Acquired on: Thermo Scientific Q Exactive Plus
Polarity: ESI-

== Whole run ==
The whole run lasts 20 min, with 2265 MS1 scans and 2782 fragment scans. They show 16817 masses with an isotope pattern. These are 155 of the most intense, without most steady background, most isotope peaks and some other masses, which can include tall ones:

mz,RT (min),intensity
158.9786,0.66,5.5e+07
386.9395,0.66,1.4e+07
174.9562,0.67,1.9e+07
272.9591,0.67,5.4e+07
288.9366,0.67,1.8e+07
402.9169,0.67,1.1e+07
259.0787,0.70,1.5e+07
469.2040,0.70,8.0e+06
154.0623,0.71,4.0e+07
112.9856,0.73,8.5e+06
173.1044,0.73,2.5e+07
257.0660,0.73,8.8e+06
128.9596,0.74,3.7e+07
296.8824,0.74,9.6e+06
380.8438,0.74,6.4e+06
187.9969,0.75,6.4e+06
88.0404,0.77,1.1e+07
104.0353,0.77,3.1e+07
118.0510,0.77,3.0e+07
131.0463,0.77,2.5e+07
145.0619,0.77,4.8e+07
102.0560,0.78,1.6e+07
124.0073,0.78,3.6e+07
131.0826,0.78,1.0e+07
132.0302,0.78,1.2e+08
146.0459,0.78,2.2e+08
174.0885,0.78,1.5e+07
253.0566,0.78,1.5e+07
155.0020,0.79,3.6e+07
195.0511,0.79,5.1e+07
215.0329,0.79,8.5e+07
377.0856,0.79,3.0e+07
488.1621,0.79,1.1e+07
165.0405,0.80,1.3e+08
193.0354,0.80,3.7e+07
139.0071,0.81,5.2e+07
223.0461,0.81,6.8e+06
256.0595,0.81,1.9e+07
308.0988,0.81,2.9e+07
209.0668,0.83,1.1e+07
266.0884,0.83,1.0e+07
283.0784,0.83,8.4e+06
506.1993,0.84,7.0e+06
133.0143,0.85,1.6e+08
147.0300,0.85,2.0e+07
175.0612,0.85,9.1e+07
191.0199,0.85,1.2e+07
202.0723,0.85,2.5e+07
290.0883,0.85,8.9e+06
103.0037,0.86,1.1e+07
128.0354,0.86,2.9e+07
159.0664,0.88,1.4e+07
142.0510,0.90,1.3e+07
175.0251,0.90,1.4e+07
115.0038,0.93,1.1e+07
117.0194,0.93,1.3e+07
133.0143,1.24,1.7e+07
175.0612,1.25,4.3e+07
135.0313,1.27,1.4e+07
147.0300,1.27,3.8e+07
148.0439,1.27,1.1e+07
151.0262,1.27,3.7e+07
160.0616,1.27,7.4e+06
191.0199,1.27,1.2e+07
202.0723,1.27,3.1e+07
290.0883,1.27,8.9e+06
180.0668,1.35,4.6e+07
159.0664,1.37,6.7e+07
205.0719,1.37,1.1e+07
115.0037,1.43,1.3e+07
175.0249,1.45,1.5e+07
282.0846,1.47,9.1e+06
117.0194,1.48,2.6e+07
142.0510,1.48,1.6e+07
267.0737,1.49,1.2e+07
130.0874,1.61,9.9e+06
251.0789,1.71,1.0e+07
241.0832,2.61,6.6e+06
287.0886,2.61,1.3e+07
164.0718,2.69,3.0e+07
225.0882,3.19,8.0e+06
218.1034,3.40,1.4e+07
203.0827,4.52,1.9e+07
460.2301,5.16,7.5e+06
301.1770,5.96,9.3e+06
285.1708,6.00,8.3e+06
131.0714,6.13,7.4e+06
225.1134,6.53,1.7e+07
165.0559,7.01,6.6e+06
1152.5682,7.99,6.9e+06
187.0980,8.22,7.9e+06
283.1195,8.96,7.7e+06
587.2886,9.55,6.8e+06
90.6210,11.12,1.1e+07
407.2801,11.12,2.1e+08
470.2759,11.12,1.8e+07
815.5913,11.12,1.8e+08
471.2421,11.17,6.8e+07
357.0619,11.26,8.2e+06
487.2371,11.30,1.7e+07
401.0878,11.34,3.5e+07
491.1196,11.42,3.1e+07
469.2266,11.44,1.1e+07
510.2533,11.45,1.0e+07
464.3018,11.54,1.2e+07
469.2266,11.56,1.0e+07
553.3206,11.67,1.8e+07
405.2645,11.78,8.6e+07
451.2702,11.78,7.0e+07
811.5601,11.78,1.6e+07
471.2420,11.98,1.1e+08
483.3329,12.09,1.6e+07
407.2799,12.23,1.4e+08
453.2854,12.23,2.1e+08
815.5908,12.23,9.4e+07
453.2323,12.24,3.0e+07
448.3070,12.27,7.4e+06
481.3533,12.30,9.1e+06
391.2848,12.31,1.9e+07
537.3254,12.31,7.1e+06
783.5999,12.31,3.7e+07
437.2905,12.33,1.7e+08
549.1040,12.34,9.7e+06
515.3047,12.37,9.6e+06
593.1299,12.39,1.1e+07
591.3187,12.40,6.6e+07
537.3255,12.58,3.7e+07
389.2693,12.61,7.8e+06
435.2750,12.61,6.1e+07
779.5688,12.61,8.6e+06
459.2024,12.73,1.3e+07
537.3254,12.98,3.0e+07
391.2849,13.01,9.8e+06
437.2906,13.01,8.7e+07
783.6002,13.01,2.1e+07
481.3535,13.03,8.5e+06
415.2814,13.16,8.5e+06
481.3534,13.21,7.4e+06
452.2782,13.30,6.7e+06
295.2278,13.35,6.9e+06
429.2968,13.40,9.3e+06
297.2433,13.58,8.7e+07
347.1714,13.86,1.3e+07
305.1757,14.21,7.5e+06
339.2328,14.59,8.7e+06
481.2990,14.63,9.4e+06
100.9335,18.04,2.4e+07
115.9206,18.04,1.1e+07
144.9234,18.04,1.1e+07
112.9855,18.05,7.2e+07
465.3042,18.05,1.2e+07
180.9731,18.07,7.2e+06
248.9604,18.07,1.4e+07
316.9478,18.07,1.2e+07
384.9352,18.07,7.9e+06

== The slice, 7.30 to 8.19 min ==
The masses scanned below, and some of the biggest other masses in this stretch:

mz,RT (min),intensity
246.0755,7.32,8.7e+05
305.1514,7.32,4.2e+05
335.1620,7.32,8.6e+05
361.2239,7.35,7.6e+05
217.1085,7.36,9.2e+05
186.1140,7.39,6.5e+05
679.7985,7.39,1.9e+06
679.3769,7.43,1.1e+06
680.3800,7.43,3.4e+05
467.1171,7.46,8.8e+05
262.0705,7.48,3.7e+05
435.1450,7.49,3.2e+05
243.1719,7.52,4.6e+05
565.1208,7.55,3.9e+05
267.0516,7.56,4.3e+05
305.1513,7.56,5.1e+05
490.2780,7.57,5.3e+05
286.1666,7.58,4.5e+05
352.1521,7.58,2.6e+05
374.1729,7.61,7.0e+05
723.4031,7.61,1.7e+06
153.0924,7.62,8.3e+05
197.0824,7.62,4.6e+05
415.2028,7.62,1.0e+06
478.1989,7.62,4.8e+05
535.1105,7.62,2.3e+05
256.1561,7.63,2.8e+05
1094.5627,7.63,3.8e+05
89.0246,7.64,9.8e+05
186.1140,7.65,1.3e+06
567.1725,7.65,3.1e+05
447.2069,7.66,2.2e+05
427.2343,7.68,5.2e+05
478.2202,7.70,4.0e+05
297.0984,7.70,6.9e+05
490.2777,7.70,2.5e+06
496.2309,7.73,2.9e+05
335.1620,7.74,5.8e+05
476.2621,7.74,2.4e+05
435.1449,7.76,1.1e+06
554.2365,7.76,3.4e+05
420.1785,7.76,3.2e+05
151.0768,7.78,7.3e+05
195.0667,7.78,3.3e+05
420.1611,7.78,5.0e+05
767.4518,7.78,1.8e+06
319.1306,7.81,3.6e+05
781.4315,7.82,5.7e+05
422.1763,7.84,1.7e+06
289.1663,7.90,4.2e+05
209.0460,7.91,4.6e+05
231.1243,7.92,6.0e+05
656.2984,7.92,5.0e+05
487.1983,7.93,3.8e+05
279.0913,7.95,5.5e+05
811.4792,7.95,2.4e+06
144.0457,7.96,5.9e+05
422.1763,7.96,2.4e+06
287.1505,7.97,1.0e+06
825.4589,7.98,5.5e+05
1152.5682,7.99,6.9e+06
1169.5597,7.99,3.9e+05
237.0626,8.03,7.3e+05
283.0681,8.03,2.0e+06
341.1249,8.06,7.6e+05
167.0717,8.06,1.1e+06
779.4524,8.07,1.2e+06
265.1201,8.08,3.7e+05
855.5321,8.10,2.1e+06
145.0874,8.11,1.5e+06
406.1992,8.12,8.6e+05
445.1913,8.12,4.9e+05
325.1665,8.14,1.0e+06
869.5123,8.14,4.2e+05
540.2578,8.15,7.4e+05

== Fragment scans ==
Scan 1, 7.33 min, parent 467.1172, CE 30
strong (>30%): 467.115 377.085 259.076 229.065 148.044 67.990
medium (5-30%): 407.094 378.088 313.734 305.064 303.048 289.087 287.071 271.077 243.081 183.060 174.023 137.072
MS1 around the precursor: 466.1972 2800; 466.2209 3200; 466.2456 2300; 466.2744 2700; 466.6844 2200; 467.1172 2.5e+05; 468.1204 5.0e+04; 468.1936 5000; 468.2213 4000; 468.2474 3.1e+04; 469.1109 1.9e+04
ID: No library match. Formula: undetermined. Losses from the precursor: C2H4O2 to 407.094.

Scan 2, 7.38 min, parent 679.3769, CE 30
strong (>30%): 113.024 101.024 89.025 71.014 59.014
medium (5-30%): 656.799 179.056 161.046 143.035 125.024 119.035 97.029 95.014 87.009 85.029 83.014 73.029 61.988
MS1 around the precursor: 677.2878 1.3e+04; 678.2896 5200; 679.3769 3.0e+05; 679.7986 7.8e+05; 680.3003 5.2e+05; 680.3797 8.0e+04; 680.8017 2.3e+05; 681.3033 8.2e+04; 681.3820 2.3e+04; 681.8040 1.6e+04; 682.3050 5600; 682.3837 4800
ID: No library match. Candidate ion formulas, none certain: C42H51N2O6-, score 0.13. The spectrum may be mixed.

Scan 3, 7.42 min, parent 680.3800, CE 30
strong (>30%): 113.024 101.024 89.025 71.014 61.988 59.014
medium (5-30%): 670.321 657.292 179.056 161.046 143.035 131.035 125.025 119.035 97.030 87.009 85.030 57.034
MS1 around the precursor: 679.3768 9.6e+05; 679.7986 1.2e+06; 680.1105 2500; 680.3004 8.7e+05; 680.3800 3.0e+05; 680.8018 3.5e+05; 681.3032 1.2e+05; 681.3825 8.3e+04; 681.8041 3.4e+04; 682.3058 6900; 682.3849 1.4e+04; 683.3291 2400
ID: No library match. Candidate ion formulas, none certain: C39H54NO9-, score 0.62; C32H59NO12P-, score 0.28. If C39H54NO9-: peaks explained: 179.056 C6H11O6-, 161.046 C6H9O5-, 143.035 C6H7O4-, 131.035 C5H7O4-, 125.025 C6H5O3-, 119.035 C4H7O4-, 113.024 C5H5O3-, 101.024 C4H5O3-, 97.030 C5H5O2-, 89.025 C3H5O3-, 87.009 C3H3O3-, 85.030 C4H5O2-, 71.014 C3H3O2-, 59.014 C2H3O2-, 57.034 C3H5O-. The spectrum may be mixed.

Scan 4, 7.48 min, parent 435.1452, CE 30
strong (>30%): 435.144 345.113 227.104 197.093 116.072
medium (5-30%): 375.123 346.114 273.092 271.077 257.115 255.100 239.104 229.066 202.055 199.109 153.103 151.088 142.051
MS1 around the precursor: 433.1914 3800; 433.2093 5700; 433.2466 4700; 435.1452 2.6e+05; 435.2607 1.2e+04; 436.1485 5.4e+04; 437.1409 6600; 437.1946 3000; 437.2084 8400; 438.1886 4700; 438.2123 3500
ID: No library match. Formula: undetermined. Losses from the precursor: C2H4O2 to 375.123.

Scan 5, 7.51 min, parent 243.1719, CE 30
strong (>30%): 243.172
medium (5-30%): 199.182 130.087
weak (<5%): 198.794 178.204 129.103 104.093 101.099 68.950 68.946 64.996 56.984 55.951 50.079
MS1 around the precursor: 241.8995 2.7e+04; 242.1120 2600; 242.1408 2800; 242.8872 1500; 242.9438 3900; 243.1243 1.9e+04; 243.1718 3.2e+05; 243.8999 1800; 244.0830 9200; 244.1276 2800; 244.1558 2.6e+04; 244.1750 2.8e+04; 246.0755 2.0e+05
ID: Ion C12H23N2O3-, likely [M-H]- of C12H24N2O3; structure open. This scan alone may not settle the call. Confidence 0.86.
Possible structures for C12H24N2O3 [M-H]- (probability):
H-Leu-Ile-OH, CCC(C)C(NC(=O)C(N)CC(C)C)C(=O)O, p=0.22
Leucylleucine, CC(C)CC(N)C(=O)NC(CC(C)C)C(=O)O, p=0.09
something else, p=0.69
Assigned peaks:
129.103: C6H13N2O-
130.087: C6H12NO2-
199.182: C11H23N2O-
243.172: C12H23N2O3- precursor

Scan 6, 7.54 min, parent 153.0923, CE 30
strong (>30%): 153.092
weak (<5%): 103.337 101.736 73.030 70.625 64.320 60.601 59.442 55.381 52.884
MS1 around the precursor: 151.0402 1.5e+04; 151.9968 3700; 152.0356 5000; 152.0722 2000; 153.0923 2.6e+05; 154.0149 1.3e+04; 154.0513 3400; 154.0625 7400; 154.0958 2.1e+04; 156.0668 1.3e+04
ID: The ion is C9H13O2-. This scan alone may not settle the call.

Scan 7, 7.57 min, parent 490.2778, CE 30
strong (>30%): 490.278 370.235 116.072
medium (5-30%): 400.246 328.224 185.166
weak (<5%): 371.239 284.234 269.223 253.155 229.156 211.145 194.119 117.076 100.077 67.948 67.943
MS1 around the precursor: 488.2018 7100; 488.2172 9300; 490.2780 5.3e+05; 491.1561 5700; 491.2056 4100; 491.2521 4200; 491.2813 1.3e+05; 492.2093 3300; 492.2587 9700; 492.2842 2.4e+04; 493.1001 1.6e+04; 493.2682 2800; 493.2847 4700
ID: Ion formula probably C22H40N3O9-. Confidence 0.51.
Assigned peaks:
100.077: C5H10NO-
116.072: C5H10NO2-
185.166: C10H21N2O-
194.119: C11H16NO2-
211.145: C11H19N2O2-
229.156: C11H21N2O3-
253.155: C13H21N2O3-
269.223: C15H29N2O2-
328.224: C16H30N3O4-
370.235: C18H32N3O5-
490.278: C22H40N3O9- precursor

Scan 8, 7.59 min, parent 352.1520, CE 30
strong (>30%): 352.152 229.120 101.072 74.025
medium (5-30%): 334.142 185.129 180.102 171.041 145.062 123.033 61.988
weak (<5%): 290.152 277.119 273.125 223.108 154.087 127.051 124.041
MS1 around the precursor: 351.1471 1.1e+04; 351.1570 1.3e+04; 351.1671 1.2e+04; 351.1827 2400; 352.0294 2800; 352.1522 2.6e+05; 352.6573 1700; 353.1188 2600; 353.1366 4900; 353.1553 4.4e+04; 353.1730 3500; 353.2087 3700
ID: Ion formula probably C16H22N3O6-. Confidence 0.89.
Assigned peaks:
74.025: C2H4NO2-
101.072: C4H9N2O-
123.033: C6H5NO2-•
124.041: C6H6NO2-
127.051: C5H7N2O2-
145.062: C5H9N2O3-
154.087: C8H12NO2-
171.041: C6H7N2O4-
180.102: C10H14NO2-
185.129: C9H17N2O2-
223.108: C11H15N2O3-
229.120: C10H17N2O4-
273.125: C15H17N2O3-
277.119: C14H17N2O4-
334.142: C16H20N3O5-
352.152: C16H22N3O6- precursor

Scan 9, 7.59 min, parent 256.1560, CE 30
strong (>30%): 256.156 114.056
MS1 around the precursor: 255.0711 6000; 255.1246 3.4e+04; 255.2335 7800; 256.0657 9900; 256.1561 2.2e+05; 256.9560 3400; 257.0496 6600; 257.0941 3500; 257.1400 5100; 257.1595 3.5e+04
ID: Ion formula probably C13H22NO4-. Confidence 0.71.
Assigned peaks:
114.056: C5H8NO2-
256.156: C13H22NO4- precursor

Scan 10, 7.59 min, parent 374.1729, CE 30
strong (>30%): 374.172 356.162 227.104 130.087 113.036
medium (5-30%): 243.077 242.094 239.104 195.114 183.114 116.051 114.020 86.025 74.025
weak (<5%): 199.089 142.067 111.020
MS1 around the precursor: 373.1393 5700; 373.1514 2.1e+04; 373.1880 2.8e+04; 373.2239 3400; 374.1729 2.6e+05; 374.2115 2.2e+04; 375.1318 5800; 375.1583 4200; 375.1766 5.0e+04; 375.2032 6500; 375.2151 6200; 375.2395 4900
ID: Ion C19H24N3O5-, likely [M-H]- of C19H25N3O5; structure open. Confidence 0.98.
Assigned peaks:
74.025: C2H4NO2-
86.025: C3H4NO2-
113.036: C4H5N2O2-
114.020: C4H4NO3-
116.051: C8H6N-
130.087: C6H12NO2-
183.114: C9H15N2O2-
195.114: C10H15N2O2-
227.104: C10H15N2O4-
239.104: C11H15N2O4-
243.077: C13H11N2O3-
356.162: C19H22N3O4-
374.172: C19H24N3O5- precursor

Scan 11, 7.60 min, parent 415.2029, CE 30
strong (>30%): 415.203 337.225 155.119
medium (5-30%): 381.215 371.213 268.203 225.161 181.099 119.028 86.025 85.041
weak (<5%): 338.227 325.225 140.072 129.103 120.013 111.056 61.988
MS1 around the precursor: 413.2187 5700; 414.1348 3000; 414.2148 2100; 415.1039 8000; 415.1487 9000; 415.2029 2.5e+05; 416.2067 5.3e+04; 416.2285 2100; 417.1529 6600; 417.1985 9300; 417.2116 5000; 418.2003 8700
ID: Ion C18H31N4O5S-, likely [M-H]- of C18H32N4O5S; structure open. Confidence 0.94.
Assigned peaks:
85.041: C3H5N2O-
86.025: C3H4NO2-
111.056: C5H7N2O-
119.028: C3H7N2OS-
120.013: C3H6NO2S-
129.103: C6H13N2O-
140.072: C7H10NO2-
155.119: C8H15N2O-
181.099: C9H13N2O2-
225.161: C12H21N2O2-
268.203: C14H26N3O2-
325.225: C16H29N4O3-
337.225: C17H29N4O3-
371.213: C17H31N4O3S-
381.215: C18H29N4O5-
415.203: C18H31N4O5S- precursor

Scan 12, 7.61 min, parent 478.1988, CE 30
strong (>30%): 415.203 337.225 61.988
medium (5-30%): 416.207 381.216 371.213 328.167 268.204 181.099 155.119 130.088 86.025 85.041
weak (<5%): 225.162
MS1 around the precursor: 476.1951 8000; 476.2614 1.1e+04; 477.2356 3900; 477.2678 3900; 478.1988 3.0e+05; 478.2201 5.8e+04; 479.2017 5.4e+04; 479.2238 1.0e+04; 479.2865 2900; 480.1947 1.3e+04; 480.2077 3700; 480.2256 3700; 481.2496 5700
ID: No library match. Formula: undetermined.

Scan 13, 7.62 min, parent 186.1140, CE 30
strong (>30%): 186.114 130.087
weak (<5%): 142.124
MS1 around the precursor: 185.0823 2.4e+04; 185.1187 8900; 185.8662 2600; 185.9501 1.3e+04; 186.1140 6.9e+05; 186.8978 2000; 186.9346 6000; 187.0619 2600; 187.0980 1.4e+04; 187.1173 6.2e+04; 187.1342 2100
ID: Ion C9H16NO3-, likely [M-H]- of C9H17NO3; structure open. Confidence 1.00.
Assigned peaks:
130.087: C6H12NO2-
142.124: C8H16NO-
186.114: C9H16NO3- precursor

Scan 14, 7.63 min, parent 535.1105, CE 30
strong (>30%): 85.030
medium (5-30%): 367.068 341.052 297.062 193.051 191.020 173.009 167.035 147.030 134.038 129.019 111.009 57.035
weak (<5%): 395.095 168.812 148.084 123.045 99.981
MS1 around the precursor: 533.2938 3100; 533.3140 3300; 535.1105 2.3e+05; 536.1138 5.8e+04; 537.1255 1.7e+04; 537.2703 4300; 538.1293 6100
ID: Ion C24H23O14-, likely [M-H]- of C24H24O14; structure open. Confidence 0.97.
Possible structures for C24H24O14 [M-H]- (probability):
COc1cc(C=CC(=O)OC(C(=O)O)C(O)C(O)C(OC(=O)c2ccc(O)c(OC)c2)C(=O)O)ccc1O (in silico), p=0.06
COc1cc(C=CC(=O)OC(C(O)C(=O)O)C(O)C(OC(=O)c2ccc(O)c(OC)c2)C(=O)O)ccc1O (in silico), p=0.03
COc1cc(C=CC(=O)OC(C(=O)O)C(O)C(OC(=O)c2ccc(O)c(OC)c2)C(O)C(=O)O)ccc1O (in silico), p=0.03
something else, p=0.88
Assigned peaks:
57.035: C3H5O-
85.030: C4H5O2-
111.009: C5H3O3-
123.045: C7H7O2-
129.019: C5H5O4-
147.030: C5H7O5-
167.035: C8H7O4-
173.009: C6H5O6-
191.020: C6H7O7-
193.051: C10H9O4-
297.062: C13H13O8-
341.052: C14H13O10-
367.068: C16H15O10-

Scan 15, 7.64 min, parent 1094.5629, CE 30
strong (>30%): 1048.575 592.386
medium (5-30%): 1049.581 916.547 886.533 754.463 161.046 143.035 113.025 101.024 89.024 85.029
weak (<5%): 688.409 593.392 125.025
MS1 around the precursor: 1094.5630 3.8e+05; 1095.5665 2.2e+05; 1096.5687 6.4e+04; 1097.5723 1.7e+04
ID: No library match. Formula: undetermined.

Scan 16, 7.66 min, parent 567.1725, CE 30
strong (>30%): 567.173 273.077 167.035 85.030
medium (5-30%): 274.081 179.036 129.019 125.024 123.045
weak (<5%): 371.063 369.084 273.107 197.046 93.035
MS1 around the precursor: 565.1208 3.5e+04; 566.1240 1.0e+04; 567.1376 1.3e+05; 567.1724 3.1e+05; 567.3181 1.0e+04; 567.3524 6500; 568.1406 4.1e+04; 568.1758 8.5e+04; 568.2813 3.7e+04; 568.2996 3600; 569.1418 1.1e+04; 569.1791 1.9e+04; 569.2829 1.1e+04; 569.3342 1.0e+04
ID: Tentatively O=C(CCc1ccc(O)cc1)c1c(O)cc(O)cc1OC1OC(CO)C(O)C(O)C1OC1OCC(O)C(O)C1O or a related isomer (C26H32O14, [M-H]-). Confidence 0.52.
Assigned peaks:
85.030: C4H5O2-
123.045: C7H7O2-
125.024: C6H5O3-
129.019: C5H5O4-
167.035: C8H7O4-
179.036: C9H7O4-
197.046: C9H9O5-
273.077: C15H13O5-
371.063: C15H15O11-
567.173: C26H31O14- precursor

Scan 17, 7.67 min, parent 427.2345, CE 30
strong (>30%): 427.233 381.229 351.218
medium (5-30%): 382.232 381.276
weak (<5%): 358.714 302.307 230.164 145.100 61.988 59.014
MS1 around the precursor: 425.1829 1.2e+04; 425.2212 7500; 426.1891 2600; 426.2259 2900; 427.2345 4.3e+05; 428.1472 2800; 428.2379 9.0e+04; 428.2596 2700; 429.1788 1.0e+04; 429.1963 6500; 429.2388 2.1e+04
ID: The ion is C22H35O8-. Confidence 0.99.
Assigned peaks:
351.218: C20H31O5-
381.229: C21H33O6-
427.233: C22H35O8- precursor

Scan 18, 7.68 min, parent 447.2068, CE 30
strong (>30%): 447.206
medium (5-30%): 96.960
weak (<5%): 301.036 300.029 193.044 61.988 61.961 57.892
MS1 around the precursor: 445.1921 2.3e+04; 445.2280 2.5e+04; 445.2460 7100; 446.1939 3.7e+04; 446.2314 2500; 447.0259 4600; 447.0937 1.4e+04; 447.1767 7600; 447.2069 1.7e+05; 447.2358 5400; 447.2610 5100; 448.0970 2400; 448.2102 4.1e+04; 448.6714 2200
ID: Ion formula probably C21H35O8S-. This scan alone may not settle the call. Confidence 0.79.
Assigned peaks:
96.960: HO4S-
447.206: C21H35O8S- precursor

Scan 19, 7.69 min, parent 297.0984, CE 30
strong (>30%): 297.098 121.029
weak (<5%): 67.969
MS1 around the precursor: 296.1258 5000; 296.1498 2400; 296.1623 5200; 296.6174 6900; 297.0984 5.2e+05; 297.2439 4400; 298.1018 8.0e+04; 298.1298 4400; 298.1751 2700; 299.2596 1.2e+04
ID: Ion C14H17O7-, likely [M-H]- of C14H18O7; structure open. Confidence 0.85. Class: Benzene and substituted derivatives.
Possible structures for C14H18O7 [M-H]- (probability):
4-[2-[2-(2-hydroxyethoxy)ethoxy]ethoxycarbonyl]benzoic acid, O=C(O)c1ccc(C(=O)OCCOCCOCCO)cc1, p=0.49
3-[2-[2-(2-hydroxyethoxy)ethoxy]ethoxycarbonyl]benzoic acid, O=C(O)c1cccc(C(=O)OCCOCCOCCO)c1, p=0.12
something else, p=0.39
Assigned peaks:
121.029: C7H5O2-
297.098: C14H17O7- precursor

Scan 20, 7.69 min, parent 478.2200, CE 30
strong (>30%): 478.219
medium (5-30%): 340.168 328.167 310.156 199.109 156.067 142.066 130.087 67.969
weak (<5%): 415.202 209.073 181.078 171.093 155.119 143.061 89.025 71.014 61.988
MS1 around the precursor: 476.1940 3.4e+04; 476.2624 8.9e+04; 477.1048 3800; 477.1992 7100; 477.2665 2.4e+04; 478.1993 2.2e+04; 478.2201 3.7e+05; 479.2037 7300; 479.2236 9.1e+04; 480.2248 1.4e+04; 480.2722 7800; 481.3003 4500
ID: Ion formula probably C23H32N3O8-. Confidence 0.58.
Assigned peaks:
71.014: C3H3O2-
89.025: C3H5O3-
130.087: C6H12NO2-
142.066: C10H8N-
143.061: C9H7N2-
155.119: C8H15N2O-
156.067: C7H10NO3-
171.093: C11H11N2-
181.078: C12H9N2-
199.109: C9H15N2O3-
209.073: C13H9N2O-
310.156: C18H20N3O2-
328.167: C18H22N3O3-
478.219: C23H32N3O8- precursor

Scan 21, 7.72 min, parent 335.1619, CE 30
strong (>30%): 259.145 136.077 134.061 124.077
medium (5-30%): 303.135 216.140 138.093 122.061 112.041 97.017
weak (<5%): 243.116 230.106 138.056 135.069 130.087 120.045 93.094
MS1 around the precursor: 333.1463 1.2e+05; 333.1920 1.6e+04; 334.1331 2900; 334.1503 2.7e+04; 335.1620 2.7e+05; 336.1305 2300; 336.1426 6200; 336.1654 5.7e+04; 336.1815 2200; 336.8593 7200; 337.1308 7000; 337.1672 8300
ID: Ion C17H23N2O5-, likely [M-H]- of C17H24N2O5; structure open. Confidence 0.72.
Assigned peaks:
112.041: C5H6NO2-
122.061: C7H8NO-
124.077: C7H10NO-
130.087: C6H12NO2-
134.061: C8H8NO-
136.077: C8H10NO-
138.056: C7H8NO2-
138.093: C8H12NO-
216.140: C14H18NO-
259.145: C15H19N2O2-
303.135: C16H19N2O4-

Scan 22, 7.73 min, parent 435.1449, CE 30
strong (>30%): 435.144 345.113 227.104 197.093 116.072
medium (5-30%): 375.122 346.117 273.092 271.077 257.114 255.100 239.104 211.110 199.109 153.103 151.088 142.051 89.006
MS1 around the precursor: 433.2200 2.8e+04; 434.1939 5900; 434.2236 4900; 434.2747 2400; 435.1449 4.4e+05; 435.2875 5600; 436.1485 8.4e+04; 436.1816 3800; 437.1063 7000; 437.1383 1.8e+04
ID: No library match. Formula: undetermined. Losses from the precursor: C2H4O2 to 375.122.

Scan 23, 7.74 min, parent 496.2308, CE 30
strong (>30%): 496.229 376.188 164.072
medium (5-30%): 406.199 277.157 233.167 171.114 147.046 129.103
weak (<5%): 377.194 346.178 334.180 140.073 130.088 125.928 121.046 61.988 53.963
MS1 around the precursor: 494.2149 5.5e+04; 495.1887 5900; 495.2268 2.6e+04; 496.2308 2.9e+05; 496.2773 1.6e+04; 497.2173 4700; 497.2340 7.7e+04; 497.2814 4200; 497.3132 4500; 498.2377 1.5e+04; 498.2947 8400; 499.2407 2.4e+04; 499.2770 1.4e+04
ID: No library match. Formula: undetermined.

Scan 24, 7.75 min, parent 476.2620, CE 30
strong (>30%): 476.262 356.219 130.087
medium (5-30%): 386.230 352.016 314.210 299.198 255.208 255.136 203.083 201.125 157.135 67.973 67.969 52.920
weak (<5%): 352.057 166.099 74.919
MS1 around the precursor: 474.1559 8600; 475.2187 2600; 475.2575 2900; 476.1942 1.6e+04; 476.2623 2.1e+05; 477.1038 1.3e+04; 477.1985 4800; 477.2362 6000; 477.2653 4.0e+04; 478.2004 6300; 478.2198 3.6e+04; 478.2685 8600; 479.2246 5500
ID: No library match. Formula: undetermined.

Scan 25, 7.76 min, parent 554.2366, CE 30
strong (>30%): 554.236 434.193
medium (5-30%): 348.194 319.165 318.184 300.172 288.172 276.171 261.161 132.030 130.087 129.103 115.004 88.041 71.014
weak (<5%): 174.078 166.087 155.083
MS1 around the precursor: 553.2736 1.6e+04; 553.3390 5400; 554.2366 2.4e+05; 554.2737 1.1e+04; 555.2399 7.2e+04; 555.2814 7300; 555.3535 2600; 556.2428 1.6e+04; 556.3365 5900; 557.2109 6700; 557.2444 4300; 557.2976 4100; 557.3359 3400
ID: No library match. Candidate ion formulas, none certain: C25H36N3O11-, score 0.16.

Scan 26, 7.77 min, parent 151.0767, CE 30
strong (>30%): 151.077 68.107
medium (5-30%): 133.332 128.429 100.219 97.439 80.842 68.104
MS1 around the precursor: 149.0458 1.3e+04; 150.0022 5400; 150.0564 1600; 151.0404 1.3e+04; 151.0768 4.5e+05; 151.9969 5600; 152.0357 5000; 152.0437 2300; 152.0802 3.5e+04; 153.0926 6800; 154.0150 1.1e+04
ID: The ion is C9H11O2-. Possibly formed in the source. Much of the strong signal is not assigned to this ion.

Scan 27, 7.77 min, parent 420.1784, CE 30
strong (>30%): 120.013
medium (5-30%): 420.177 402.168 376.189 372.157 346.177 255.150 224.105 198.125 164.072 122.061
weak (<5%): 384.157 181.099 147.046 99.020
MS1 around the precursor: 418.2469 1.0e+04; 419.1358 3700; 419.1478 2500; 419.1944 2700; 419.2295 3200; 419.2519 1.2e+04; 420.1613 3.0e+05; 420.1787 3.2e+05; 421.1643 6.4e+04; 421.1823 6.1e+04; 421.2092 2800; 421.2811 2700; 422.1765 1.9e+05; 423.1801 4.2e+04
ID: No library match. Formula: undetermined. Losses from the precursor: CO2 to 376.189, C2H2O3 to 346.177.

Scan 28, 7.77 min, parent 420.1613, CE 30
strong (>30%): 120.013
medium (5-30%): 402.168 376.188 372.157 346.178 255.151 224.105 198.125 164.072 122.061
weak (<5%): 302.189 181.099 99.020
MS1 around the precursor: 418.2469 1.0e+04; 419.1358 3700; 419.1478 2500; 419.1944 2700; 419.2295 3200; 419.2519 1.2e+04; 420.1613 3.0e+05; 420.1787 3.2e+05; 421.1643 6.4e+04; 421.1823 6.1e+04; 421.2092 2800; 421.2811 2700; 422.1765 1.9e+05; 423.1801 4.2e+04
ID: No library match. Formula: undetermined. The spectrum may be mixed.

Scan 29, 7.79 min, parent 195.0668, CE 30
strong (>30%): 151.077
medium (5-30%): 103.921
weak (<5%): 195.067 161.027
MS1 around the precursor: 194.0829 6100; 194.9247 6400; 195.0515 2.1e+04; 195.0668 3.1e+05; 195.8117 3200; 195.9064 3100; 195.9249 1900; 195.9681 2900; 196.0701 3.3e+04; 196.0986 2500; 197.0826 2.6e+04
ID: Ion C10H11O4-, likely [M-H]- of C10H12O4; structure open. Confidence 0.71.
Possible structures for C10H12O4 [M-H]- (probability):
2-(3,5-dimethoxyphenyl)acetic acid, COc1cc(CC(=O)O)cc(OC)c1, p=0.07
2,3-dihydroxy-p-cumic acid, CC(C)c1ccc(C(=O)O)c(O)c1O, p=0.04
something else, p=0.89
Assigned peaks:
151.077: C9H11O2-
195.067: C10H11O4- precursor

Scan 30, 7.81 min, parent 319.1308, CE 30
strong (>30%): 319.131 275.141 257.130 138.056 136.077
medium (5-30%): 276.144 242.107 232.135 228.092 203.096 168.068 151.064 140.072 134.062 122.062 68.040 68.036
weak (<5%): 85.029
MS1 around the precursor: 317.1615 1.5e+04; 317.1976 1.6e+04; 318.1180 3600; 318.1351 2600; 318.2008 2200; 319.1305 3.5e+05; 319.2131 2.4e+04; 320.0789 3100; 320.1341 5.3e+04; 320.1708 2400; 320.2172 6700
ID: Ion C16H19N2O5-, likely [M-H]- of C16H20N2O5; structure open. Confidence 0.97.
Assigned peaks:
85.029: C4H5O2-
122.062: C7H8NO-
134.062: C8H8NO-
136.077: C8H10NO-
138.056: C7H8NO2-
140.072: C7H10NO2-
151.064: C8H9NO2-•
203.096: C12H13NO2-•
232.135: C14H18NO2-
257.130: C15H17N2O2-
275.141: C15H19N2O3-
319.131: C16H19N2O5- precursor

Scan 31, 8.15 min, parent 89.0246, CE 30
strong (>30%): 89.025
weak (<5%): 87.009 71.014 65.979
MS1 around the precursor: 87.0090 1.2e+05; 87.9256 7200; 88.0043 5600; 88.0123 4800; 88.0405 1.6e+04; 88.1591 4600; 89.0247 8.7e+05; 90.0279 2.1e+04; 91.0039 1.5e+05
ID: Ion C3H5O3-, likely [M-H]- of C3H6O3; structure open.

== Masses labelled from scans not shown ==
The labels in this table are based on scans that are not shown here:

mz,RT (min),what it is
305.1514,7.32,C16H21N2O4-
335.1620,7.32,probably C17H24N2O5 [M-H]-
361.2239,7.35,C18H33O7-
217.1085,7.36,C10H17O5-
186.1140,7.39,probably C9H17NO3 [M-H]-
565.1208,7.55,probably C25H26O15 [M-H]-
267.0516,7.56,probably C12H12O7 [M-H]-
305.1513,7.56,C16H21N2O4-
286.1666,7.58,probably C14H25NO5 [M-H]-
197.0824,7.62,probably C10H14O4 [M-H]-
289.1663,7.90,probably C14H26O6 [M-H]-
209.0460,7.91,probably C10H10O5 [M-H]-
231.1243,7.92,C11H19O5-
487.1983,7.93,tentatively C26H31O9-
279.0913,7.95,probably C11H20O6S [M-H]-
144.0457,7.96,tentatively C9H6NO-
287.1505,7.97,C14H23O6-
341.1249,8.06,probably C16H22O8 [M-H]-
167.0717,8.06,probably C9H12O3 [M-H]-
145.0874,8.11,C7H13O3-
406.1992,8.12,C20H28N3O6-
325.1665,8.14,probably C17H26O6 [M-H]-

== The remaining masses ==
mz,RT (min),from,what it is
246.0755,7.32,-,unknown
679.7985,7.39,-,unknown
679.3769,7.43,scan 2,unknown
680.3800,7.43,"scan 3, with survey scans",probably an isotope peak of 679.3769
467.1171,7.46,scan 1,unknown
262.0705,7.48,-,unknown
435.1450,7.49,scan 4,unknown
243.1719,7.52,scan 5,probably C12H24N2O3 [M-H]-
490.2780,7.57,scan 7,tentatively C22H40N3O9-
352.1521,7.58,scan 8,tentatively C16H22N3O6-
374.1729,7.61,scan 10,probably C19H25N3O5 [M-H]-
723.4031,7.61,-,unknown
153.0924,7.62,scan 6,probably C9H13O2-
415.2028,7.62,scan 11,probably C18H32N4O5S [M-H]-
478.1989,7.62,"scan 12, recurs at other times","unknown (perhaps background, or a peak's tail)"
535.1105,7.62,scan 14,probably C24H24O14 [M-H]-
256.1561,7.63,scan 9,tentatively C13H22NO4-
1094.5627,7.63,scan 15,unknown
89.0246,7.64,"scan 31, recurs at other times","probably C3H6O3 [M-H]- (perhaps background, or a peak's tail)"
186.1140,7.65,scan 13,probably C9H17NO3 [M-H]-
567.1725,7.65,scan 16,"tentatively O=C(CCc1ccc(O)cc1)c1c(O)cc(O)cc1OC1OC(CO)C(O)C(O)C1OC1OCC(O)C(O)C1O or an isomer, C26H32O14 [M-H]-"
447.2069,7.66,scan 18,tentatively C21H35O8S-
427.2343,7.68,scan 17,C22H35O8-
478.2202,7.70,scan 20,tentatively C23H32N3O8-
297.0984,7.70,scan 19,probably C14H18O7 [M-H]-
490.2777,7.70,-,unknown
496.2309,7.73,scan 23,unknown
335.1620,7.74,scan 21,probably C17H24N2O5 [M-H]-
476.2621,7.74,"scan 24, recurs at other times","unknown (perhaps background, or a peak's tail)"
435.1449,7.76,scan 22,unknown
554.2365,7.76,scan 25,unknown
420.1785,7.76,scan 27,unknown
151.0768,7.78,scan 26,probably C9H11O2- (the spectrum may be mixed)
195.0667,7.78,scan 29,probably C10H12O4 [M-H]-
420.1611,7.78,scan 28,unknown
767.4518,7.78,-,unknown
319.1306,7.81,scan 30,probably C16H20N2O5 [M-H]-
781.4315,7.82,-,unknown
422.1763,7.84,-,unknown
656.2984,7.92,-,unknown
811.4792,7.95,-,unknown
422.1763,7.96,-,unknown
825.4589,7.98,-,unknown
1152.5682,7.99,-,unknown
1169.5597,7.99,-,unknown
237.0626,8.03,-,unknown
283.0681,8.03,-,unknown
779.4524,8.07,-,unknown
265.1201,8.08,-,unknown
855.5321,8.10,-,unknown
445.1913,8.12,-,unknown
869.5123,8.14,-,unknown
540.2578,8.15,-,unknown